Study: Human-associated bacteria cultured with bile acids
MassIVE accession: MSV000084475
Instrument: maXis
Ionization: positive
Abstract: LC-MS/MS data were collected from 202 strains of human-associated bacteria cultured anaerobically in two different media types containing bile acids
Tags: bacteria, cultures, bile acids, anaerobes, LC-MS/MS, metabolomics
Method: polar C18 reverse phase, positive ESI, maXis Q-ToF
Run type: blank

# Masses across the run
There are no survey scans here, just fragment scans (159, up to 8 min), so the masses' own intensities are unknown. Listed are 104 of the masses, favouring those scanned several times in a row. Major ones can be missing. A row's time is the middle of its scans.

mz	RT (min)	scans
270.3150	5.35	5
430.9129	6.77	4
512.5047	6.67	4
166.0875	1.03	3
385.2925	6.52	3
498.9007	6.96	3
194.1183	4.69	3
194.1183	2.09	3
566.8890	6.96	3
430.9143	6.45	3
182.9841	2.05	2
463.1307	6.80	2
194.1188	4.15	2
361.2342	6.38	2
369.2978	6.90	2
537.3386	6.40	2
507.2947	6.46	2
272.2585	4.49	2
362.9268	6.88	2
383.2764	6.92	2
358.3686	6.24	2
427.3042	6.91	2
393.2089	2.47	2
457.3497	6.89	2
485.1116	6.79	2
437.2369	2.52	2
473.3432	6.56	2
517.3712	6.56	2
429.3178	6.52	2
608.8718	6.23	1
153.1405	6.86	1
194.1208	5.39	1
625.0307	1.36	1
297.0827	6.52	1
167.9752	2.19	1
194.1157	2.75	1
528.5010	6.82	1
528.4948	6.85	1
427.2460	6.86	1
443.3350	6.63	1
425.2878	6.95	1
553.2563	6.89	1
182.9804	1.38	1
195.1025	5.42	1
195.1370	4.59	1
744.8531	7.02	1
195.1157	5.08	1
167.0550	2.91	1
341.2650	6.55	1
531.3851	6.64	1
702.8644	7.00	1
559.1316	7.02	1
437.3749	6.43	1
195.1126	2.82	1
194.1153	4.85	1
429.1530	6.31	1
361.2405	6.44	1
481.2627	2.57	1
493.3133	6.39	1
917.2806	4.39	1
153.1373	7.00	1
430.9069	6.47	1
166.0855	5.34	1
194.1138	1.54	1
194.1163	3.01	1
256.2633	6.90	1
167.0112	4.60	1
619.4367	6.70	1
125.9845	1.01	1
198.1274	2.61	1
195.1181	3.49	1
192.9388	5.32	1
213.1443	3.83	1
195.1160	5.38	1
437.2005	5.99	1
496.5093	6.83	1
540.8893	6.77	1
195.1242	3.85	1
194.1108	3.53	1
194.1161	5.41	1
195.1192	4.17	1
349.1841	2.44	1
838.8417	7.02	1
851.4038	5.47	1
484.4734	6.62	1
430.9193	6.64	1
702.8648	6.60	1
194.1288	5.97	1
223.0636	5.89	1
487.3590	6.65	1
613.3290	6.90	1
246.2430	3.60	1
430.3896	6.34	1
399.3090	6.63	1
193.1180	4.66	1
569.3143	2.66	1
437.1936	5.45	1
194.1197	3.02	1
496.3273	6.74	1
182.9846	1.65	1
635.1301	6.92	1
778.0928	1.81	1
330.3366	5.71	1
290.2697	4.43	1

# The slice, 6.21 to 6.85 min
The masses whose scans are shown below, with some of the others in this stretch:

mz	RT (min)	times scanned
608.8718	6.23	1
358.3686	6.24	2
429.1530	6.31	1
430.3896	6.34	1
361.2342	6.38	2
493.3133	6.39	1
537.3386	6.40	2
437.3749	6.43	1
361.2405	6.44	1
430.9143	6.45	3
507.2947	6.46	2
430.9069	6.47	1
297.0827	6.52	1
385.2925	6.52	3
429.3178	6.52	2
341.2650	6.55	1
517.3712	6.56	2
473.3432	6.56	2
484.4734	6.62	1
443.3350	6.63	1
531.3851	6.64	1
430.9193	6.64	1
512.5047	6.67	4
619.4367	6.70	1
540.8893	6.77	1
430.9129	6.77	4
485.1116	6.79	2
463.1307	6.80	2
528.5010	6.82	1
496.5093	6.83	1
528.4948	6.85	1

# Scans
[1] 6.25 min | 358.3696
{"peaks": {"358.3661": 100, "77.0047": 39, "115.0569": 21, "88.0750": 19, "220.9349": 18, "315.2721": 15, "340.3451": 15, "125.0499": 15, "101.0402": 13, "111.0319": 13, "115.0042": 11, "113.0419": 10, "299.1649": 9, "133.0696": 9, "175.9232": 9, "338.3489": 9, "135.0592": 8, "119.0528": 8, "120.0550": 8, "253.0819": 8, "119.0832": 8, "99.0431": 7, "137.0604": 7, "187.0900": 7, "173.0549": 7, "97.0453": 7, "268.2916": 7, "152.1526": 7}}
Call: Best ion formula, uncertain: C22H48NO2+. This scan alone may not settle the call.

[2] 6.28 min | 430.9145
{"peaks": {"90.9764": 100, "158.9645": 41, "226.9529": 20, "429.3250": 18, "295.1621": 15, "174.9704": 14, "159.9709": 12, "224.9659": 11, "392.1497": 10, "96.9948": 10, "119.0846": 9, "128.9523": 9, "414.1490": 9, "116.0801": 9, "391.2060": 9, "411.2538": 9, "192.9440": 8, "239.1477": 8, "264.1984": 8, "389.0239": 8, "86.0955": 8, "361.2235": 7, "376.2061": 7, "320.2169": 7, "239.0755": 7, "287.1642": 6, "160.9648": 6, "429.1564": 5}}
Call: Reads as salt cluster ion. This scan alone may not settle the call. Estimated probability 0.72.

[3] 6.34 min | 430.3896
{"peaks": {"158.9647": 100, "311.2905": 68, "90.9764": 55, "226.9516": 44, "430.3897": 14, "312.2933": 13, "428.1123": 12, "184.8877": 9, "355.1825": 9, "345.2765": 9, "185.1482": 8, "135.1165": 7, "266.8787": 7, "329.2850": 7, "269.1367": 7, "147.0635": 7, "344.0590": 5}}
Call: Composition C25H52NO4+; not identified further. This scan alone may not settle the call. Much of the strong signal is not assigned to this ion.

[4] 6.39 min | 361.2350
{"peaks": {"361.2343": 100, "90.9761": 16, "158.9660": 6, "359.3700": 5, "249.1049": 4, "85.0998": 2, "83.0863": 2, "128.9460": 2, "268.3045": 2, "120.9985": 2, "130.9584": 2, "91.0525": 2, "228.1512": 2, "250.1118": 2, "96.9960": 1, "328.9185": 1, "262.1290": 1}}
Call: Best ion formula, uncertain: C20H34NaO4+. This scan alone may not settle the call.

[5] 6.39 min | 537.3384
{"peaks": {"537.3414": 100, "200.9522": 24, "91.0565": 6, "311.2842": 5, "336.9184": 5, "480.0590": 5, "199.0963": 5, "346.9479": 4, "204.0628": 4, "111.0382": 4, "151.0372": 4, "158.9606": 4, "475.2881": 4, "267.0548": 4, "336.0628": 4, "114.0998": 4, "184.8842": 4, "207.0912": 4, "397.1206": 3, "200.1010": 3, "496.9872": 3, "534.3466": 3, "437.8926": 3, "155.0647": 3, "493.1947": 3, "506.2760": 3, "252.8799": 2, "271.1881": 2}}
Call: Best ion formula, uncertain: C28H50NaO8+. This scan alone may not settle the call.

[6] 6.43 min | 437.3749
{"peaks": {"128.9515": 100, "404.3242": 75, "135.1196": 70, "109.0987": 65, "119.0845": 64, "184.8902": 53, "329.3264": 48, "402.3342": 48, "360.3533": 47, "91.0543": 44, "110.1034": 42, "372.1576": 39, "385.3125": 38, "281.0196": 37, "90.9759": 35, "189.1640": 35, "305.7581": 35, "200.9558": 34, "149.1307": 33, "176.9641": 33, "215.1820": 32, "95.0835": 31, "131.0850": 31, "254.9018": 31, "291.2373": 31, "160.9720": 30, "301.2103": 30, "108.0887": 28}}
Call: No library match. No confident formula. Fragments with one fitting formula: 131.0850 C10H11+, 91.0543 C7H7+.

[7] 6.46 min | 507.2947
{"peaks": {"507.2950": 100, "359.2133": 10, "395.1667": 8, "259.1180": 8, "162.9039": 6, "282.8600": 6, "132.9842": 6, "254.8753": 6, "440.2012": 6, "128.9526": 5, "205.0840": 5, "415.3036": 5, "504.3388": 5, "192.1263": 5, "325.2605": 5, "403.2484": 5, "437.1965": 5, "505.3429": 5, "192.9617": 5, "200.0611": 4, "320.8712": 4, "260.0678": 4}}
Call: Best ion formula, uncertain: C26H44NaO8+. This scan alone may not settle the call.

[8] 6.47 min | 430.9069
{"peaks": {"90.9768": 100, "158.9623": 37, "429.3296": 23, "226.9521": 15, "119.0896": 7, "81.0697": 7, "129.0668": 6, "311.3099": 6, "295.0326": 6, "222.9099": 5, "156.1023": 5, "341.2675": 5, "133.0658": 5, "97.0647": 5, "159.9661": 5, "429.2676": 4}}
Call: Reads as inorganic or metal-containing ion. Estimated probability 0.80.

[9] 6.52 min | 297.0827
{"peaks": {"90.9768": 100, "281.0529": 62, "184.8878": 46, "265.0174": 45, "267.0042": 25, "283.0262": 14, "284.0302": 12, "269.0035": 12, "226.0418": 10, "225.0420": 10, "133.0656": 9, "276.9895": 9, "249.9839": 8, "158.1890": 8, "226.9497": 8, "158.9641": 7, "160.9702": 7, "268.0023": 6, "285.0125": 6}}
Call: Reads as siloxane background ion. This scan alone may not settle the call. Estimated probability 0.93.

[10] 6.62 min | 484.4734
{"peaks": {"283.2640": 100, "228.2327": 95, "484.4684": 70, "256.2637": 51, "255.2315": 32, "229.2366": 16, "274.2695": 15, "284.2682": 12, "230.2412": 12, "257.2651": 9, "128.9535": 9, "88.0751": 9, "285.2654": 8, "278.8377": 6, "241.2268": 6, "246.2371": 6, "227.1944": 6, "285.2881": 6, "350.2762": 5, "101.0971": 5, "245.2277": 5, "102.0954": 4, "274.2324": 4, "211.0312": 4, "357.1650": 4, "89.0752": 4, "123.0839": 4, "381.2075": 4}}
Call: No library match. Ranked ion formulas (unconfirmed): C30H62NO3+ 0.86. If right, neutral C30H61NO3, [M+H]+. If C30H62NO3+: assigned product ions: 283.2640 C18H35O2+, 256.2637 C16H34NO+, 255.2315 C16H31O2+, 245.2277 C18H29+, 228.2327 C14H30NO+, 88.0751 C4H10NO+.

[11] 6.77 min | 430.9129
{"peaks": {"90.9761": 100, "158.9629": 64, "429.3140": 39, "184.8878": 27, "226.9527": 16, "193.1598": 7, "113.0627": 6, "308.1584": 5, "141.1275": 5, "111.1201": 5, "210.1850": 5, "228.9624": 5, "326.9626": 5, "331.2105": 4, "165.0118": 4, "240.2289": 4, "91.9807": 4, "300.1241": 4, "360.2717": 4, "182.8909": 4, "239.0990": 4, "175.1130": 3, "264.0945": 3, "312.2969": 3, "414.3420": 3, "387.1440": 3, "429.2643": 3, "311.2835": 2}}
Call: Reads as salt cluster ion. Estimated probability 0.84.

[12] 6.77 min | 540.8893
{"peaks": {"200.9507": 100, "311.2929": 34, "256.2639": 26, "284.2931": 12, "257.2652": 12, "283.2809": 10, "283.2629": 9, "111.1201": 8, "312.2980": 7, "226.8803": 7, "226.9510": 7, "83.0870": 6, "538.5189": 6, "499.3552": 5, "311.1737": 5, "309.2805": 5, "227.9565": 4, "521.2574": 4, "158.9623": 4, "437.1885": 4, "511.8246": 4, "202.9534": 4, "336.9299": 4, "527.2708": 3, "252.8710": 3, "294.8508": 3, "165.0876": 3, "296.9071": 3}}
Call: Reads as inorganic or metal-containing ion. This scan alone may not settle the call. Estimated probability 0.76.

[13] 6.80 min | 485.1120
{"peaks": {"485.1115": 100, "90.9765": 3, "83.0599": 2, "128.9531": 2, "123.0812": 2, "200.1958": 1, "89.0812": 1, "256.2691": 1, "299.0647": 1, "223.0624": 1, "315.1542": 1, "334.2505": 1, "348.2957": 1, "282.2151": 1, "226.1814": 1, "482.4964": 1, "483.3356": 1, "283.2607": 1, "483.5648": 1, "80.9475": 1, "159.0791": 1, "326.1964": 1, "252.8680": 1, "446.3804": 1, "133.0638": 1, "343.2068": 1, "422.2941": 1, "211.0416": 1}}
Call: Composition C23H21F3N2NaO3S+; not identified further. Another ion of the same compound would help confirm this.

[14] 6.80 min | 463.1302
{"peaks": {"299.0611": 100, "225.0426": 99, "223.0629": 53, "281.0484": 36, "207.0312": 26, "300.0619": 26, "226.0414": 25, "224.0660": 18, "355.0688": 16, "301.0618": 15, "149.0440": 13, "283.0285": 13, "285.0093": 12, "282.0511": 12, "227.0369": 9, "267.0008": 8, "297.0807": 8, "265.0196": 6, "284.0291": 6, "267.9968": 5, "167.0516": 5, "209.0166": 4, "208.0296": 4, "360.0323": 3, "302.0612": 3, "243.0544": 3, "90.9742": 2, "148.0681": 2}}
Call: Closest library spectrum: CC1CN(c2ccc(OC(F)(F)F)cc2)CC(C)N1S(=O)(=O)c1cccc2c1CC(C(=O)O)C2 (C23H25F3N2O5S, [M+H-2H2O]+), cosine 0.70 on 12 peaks; too weak to name it. No confident formula.

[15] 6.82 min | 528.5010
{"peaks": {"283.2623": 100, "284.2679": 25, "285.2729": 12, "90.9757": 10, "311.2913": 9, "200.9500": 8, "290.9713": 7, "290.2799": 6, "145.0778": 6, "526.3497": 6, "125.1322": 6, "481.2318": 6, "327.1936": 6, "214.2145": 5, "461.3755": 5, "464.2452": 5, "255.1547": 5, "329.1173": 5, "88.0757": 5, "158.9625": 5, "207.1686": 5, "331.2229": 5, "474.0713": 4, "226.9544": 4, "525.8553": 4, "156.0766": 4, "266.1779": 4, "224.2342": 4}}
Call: Best ion formula, uncertain: C32H66NO4+. This scan alone may not settle the call. Estimated probability 0.85.
Peak assignments:
  m/z 125.1322 C9H17+
  m/z 283.2623 C18H35O2+
Possible structures for C32H62O4 [M+NH4]+ (probability):
  6% ethyl 12-dodecanoyloxyoctadecanoate, CCCCCCCCCCCC(=O)OC(CCCCCC)CCCCCCCCCCC(=O)OCC
  5% diundecan-6-yl decanedioate, CCCCCC(CCCCC)OC(=O)CCCCCCCCC(=O)OC(CCCCC)CCCCC
  5% 5-dodecanoyloxyoctan-4-yl dodecanoate, CCCCCCCCCCCC(=O)OC(CCC)C(CCC)OC(=O)CCCCCCCCCCC
  3% 4-tetradecanoyloxybutyl tetradecanoate, CCCCCCCCCCCCCC(=O)OCCCCOC(=O)CCCCCCCCCCCCC
  3% 1-dodecanoyloxyoctyl dodecanoate, CCCCCCCCCCCC(=O)OC(CCCCCCC)OC(=O)CCCCCCCCCCC
  78% other

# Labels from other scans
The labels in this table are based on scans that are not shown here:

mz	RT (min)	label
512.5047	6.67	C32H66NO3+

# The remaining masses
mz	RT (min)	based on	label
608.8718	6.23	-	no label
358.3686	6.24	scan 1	tentatively C22H48NO2+
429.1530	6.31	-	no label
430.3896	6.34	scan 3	probably C25H52NO4+ (the spectrum may be mixed)
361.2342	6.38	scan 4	tentatively C20H34NaO4+
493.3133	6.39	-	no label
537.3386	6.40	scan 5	tentatively C28H50NaO8+
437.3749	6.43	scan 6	no label
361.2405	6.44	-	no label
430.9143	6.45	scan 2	probably a salt cluster ion
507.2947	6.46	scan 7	tentatively C26H44NaO8+
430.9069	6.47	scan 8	probably an inorganic or metal-containing ion
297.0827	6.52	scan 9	probably a siloxane background ion
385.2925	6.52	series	likely an ethoxylated polymer, in a series with steps of C2H4O
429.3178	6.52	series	likely an ethoxylated polymer, in a series with steps of C2H4O
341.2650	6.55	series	likely an ethoxylated polymer, in a series with steps of C2H4O
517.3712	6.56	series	likely an ethoxylated polymer, in a series with steps of C2H4O
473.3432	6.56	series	likely an ethoxylated polymer, in a series with steps of C2H4O
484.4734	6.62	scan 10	no label
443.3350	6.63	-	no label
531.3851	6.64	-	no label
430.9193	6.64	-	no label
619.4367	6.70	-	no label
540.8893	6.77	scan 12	probably an inorganic or metal-containing ion
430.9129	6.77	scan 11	probably a salt cluster ion
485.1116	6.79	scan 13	probably C23H21F3N2NaO3S+
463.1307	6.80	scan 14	no label
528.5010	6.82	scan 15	tentatively C32H66NO4+
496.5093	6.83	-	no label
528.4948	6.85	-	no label